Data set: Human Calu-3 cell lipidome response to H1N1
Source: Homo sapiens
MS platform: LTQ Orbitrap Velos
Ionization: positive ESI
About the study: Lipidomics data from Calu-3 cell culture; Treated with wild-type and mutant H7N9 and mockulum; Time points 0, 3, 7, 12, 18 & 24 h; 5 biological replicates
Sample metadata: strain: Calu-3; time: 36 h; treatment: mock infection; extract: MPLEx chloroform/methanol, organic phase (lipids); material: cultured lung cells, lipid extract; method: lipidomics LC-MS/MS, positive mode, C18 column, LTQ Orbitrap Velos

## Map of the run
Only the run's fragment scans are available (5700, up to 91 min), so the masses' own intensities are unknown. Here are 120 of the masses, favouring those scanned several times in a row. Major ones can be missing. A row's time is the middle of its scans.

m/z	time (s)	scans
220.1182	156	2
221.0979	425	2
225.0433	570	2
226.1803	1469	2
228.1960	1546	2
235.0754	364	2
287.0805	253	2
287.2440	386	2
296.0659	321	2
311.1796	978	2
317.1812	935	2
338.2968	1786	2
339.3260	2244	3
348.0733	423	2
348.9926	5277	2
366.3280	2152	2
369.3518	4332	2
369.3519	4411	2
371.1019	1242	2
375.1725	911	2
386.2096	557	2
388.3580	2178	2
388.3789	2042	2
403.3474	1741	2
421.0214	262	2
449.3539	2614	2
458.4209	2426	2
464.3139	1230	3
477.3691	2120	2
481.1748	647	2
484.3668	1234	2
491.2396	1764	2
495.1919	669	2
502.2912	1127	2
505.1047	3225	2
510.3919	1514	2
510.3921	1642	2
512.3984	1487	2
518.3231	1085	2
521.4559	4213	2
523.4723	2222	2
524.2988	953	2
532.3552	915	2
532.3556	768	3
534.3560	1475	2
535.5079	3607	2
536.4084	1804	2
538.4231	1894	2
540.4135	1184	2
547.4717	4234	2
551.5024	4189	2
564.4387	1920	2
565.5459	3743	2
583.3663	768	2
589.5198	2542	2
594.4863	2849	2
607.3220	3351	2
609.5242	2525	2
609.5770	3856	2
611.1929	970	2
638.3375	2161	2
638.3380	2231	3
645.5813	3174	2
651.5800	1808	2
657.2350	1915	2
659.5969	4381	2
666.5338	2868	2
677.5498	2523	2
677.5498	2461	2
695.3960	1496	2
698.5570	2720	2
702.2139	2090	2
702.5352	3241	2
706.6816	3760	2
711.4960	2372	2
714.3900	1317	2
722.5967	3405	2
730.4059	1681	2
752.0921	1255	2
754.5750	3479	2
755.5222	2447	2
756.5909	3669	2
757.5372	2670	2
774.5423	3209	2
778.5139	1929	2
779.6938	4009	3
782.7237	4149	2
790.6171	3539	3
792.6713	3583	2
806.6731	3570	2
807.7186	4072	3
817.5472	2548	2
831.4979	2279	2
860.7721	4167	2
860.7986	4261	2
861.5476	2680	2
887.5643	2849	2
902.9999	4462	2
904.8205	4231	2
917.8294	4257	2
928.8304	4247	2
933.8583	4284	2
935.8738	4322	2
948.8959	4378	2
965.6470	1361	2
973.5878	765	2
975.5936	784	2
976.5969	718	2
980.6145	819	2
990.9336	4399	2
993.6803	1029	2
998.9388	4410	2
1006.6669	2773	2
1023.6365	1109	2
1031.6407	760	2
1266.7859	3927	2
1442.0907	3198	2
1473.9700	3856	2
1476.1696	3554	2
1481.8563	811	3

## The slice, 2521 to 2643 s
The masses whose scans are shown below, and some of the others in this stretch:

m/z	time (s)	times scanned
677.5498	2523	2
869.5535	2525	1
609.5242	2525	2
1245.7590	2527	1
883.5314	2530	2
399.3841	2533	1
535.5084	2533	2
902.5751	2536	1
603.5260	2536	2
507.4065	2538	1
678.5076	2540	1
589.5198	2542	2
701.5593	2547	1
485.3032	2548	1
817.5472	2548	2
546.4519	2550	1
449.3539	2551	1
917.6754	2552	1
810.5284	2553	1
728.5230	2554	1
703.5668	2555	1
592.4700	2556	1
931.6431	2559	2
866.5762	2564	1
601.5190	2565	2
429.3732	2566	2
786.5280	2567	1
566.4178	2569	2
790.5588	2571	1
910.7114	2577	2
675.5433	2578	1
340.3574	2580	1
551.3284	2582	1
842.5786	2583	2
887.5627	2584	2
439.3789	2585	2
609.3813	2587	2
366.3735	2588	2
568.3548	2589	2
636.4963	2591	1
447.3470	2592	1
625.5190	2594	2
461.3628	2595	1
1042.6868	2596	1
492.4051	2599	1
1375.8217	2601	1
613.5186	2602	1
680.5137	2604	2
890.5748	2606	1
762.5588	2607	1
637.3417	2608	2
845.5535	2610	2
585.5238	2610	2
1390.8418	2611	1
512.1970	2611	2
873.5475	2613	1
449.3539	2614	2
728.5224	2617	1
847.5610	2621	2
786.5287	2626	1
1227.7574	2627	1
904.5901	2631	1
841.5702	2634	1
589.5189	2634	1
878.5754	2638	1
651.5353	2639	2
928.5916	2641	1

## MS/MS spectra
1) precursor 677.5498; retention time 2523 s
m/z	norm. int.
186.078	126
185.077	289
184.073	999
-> Likely inorganic or metal-containing ion. A better scan would help confirm this.

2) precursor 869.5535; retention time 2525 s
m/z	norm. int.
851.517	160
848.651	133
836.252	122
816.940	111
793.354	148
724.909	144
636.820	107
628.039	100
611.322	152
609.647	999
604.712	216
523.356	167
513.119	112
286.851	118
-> Ion formula probably C47H82O12P+. Some main peaks are unassigned, so the spectrum may be mixed.

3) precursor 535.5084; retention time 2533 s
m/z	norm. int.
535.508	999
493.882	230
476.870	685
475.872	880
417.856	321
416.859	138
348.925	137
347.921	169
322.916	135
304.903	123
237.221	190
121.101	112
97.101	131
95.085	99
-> Likely inorganic or metal-containing ion.

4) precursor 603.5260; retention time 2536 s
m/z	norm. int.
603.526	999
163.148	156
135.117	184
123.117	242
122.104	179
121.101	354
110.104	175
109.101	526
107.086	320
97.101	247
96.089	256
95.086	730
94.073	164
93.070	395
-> Ion formula probably C39H69O4+.

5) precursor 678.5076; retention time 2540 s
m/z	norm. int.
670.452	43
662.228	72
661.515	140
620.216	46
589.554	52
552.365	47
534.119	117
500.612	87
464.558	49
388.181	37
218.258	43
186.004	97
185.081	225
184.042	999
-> Ion formula probably C36H73NO8P+.

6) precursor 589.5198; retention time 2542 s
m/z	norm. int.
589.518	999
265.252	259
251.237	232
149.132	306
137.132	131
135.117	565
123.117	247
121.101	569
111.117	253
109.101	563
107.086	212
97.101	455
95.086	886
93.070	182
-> Composition C38H69O4+; not identified further.
Assigned peaks:
93.070 C7H9+
95.086 C7H11+
97.101 C7H13+
107.086 C8H11+
109.101 C8H13+
111.117 C8H15+
121.101 C9H13+
123.117 C9H15+
135.117 C10H15+
137.132 C10H17+
149.132 C11H17+
251.237 C17H31O+
265.252 C18H33O+
589.518 C38H69O4+ precursor

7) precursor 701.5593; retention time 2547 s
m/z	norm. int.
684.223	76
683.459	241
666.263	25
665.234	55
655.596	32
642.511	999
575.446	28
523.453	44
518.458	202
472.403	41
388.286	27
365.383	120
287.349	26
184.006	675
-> Tentatively the lipid SM 34:2;O2 (C39H77N2O6P, [M+H]+). A better scan would help confirm this.
Assigned peaks:
518.458 C33H60NO3+
523.453 C36H59O2+

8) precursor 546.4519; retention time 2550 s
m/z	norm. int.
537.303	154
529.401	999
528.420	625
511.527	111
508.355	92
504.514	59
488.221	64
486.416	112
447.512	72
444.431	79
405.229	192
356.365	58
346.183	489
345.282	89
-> Ion formula probably C34H60NO4+. A better scan would help confirm this.

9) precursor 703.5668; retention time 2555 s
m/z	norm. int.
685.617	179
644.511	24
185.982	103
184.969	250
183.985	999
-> Ion formula probably C39H78N2O6P+. The selected precursor is its M+2 isotope peak.

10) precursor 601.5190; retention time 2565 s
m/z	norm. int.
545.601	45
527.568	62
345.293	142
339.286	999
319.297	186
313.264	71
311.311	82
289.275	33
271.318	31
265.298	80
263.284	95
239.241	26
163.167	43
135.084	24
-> Ion formula probably C39H69O4+.

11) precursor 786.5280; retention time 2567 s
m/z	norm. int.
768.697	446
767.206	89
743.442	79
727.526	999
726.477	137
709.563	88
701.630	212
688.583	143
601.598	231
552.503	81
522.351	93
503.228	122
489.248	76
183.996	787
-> Ion formula probably C42H77NO10P+.

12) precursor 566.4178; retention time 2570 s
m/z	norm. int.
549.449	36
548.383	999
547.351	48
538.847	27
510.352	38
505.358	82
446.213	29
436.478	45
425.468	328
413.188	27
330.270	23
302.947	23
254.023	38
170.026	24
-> Ion formula probably C29H61NO7P+.

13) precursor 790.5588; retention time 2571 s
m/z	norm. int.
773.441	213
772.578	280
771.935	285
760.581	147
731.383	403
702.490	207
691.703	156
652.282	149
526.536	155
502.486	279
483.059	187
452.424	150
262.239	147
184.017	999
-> Ion formula probably C42H81NO10P+. A better scan would help confirm this.

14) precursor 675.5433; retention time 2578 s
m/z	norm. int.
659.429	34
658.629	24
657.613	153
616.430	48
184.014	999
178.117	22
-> Ion formula probably C37H76N2O6P+. A better scan would help confirm this.

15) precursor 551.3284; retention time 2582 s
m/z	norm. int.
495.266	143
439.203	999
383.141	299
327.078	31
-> Tentatively bis(2,4-ditert-butylphenyl) phenyl phosphate, CC(C)(C)c1ccc(OP(=O)(Oc2ccccc2)Oc2ccc(C(C)(C)C)cc2C(C)(C)C)c(C(C)(C)C)c1 (C34H47O4P, [M+H]+).
Assigned peaks:
383.141 C22H24O4P+
439.203 C26H32O4P+
495.266 C30H40O4P+ (loss of C4H8)
Structure candidates for C34H47O4P [M+H]+, most likely first:
bis(2,4-ditert-butylphenyl) phenyl phosphate, CC(C)(C)c1ccc(OP(=O)(Oc2ccccc2)Oc2ccc(C(C)(C)C)cc2C(C)(C)C)c(C(C)(C)C)c1 0.55
something else 0.45

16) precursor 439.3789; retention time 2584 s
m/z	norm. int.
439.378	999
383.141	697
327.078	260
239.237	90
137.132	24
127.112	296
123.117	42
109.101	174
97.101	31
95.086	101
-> Fragments with one fitting formula: 127.112 C8H15O+, 123.117 C9H15+, 109.101 C8H13+, 95.086 C7H11+. No confident formula. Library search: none.

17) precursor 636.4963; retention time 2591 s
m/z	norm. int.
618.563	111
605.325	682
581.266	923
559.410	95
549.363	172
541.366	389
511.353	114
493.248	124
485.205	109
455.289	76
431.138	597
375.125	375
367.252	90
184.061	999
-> Ion formula probably C34H71NO7P+. Some main peaks are unassigned, so the spectrum may be mixed.

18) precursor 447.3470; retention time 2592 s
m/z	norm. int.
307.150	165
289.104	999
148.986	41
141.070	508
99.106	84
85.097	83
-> Ion formula probably C28H47O4+. A better scan would help confirm this. Some main peaks are unassigned, so the spectrum may be mixed.

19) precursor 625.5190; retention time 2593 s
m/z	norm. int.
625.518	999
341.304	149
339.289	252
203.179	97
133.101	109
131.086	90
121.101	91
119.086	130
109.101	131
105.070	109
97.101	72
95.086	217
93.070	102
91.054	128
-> Ion formula probably C41H69O4+.
Assigned peaks:
91.054 C7H7+
93.070 C7H9+
95.086 C7H11+
97.101 C7H13+
105.070 C8H9+
109.101 C8H13+
119.086 C9H11+
121.101 C9H13+
131.086 C10H11+
133.101 C10H13+
203.179 C15H23+
339.289 C21H39O3+
341.304 C21H41O3+
625.518 C41H69O4+ precursor

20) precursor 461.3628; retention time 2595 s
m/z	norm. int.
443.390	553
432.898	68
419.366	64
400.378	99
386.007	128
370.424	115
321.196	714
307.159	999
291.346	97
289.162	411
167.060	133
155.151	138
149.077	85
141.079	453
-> Ion formula probably C29H49O4+. A better scan would help confirm this. Some main peaks are unassigned, so the spectrum may be mixed.

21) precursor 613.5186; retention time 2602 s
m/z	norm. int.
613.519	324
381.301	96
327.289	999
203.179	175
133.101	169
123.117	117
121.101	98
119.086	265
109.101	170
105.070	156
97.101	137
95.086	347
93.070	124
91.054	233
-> Ion formula probably C40H69O4+.
Assigned peaks:
91.054 C7H7+
93.070 C7H9+
95.086 C7H11+
97.101 C7H13+
105.070 C8H9+
109.101 C8H13+
119.086 C9H11+
121.101 C9H13+
123.117 C9H15+
133.101 C10H13+
203.179 C15H23+
327.289 C20H39O3+
381.301 C23H41O4+
613.519 C40H69O4+ precursor

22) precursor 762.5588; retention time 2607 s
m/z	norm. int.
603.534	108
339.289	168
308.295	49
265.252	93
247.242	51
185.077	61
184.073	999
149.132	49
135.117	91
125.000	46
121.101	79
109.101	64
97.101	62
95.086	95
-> Ion C41H81NO9P+, likely [M+H]+ of C41H80NO9P; structure open.
Assigned peaks:
95.086 C7H11+
97.101 C7H13+
109.101 C8H13+
121.101 C9H13+
125.000 C2H6O4P+
135.117 C10H15+
149.132 C11H17+
184.073 C5H15NO4P+
247.242 C18H31+
265.252 C18H33O+
308.295 C20H38NO+
339.289 C21H39O3+
603.534 C39H71O4+

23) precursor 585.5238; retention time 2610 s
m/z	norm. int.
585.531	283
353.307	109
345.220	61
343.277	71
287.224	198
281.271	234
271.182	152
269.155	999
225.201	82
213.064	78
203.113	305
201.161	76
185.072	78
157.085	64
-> Ion formula probably C39H69O3+. A better scan would help confirm this.

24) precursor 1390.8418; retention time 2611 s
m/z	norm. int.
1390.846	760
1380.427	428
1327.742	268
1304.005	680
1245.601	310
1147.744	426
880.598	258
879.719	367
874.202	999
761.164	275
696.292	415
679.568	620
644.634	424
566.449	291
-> Composition C66H124N3O27+; not identified further. This ion alone may not settle the call. Some main peaks are unassigned, so the spectrum may be mixed.

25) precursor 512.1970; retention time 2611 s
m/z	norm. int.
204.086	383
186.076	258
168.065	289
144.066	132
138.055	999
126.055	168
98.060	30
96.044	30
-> Tentatively globo-H, CC(=O)NC1C(O)OC(CO)C(O)C1OC1OC(CO)C(O)C(O)C1OC1OC(C)C(O)C(O)C1O or a related isomer (C20H35NO15, [M+H-H2O]+). Class: Organooxygen compounds.
Assigned peaks:
126.055 C6H8NO2+
138.055 C7H8NO2+
144.066 C6H10NO3+
168.065 C8H10NO3+
186.076 C8H12NO4+
204.086 C8H14NO5+
Structure candidates for C20H35NO15 [M+H-H2O]+, most likely first:
globo-H, CC(=O)NC1C(O)OC(CO)C(O)C1OC1OC(CO)C(O)C(O)C1OC1OC(C)C(O)C(O)C1O 0.31
Glycan Le-X Trisaccharide, CC(=O)NC1C(O)OC(CO)C(OC2OC(CO)C(O)C(O)C2O)C1OC1OC(C)C(O)C(O)C1O 0.08
Glycan Le-A Trisaccharide, CC(=O)NC1C(O)OC(CO)C(OC2OC(C)C(O)C(O)C2O)C1OC1OC(CO)C(O)C(O)C1O 0.06
something else 0.55

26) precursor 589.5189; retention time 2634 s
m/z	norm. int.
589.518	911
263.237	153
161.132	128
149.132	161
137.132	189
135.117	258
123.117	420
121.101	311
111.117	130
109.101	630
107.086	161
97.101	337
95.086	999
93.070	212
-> Composition C38H69O4+; not identified further.
Assigned peaks:
93.070 C7H9+
95.086 C7H11+
97.101 C7H13+
107.086 C8H11+
109.101 C8H13+
111.117 C8H15+
121.101 C9H13+
123.117 C9H15+
135.117 C10H15+
137.132 C10H17+
149.132 C11H17+
161.132 C12H17+
263.237 C18H31O+
589.518 C38H69O4+ precursor

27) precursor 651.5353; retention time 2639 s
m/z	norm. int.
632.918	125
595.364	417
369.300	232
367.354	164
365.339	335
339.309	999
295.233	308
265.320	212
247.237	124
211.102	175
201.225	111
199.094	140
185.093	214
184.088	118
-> Composition C43H71O4+; not identified further. A better scan would help confirm this.

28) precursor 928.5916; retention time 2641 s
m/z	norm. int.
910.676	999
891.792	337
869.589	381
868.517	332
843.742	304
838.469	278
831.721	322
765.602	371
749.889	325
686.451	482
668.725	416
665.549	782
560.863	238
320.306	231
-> Ion formula probably C49H87NO13P+.

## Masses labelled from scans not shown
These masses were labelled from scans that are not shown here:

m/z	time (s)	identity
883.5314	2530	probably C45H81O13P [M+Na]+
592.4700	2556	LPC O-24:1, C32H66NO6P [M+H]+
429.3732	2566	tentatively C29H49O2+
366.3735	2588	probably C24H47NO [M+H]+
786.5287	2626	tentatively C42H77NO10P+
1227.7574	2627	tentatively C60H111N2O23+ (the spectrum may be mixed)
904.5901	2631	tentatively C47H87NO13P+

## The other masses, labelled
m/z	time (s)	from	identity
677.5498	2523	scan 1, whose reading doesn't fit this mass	unknown
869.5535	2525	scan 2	tentatively C47H82O12P+ (the spectrum may be mixed)
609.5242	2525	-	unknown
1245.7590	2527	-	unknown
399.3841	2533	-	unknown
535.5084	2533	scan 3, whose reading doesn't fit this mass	unknown
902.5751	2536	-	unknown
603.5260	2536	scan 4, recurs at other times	perhaps an isotope peak of C39H69O4+ (perhaps background, or a peak's tail)
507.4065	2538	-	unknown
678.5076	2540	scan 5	tentatively C36H73NO8P+
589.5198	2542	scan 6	C38H69O4+
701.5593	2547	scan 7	tentatively SM 34:2;O2, C39H77N2O6P [M+H]+
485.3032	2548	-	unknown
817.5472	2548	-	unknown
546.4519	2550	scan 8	tentatively C34H60NO4+
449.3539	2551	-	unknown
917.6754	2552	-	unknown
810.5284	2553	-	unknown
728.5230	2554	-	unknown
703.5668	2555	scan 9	perhaps an isotope peak of C39H78N2O6P+
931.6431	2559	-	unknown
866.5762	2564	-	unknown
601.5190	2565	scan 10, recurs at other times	tentatively C39H69O4+ (perhaps background, or a peak's tail)
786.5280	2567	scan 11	tentatively C42H77NO10P+
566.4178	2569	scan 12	tentatively C29H61NO7P+
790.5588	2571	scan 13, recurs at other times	tentatively C42H81NO10P+ (perhaps background, or a peak's tail)
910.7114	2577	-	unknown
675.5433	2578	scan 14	tentatively C37H76N2O6P+
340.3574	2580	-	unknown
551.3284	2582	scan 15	tentatively bis(2,4-ditert-butylphenyl) phenyl phosphate, C34H47O4P [M+H]+, usually a lab contaminant
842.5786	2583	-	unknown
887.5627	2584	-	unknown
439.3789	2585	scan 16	unknown
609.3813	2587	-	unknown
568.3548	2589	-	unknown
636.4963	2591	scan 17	tentatively C34H71NO7P+ (the spectrum may be mixed)
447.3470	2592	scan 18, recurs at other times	tentatively C28H47O4+ (the spectrum may be mixed) (perhaps background, or a peak's tail)
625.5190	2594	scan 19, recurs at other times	tentatively C41H69O4+ (perhaps background, or a peak's tail)
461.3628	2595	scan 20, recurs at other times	tentatively C29H49O4+ (the spectrum may be mixed) (perhaps background, or a peak's tail)
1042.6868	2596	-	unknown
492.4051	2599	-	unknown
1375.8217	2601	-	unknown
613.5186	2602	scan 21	tentatively C40H69O4+
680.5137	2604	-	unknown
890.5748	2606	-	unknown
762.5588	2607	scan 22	probably C41H80NO9P [M+H]+
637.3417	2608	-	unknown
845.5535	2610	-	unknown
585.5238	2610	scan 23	tentatively C39H69O3+
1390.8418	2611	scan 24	probably C66H124N3O27+ (the spectrum may be mixed)
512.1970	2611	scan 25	tentatively globo-H or an isomer, C20H35NO15 [M+H-H2O]+
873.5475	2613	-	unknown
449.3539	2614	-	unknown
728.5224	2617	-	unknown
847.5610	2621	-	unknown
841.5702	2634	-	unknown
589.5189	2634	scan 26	C38H69O4+
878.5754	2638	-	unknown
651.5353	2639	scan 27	probably C43H71O4+
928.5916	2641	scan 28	tentatively C49H87NO13P+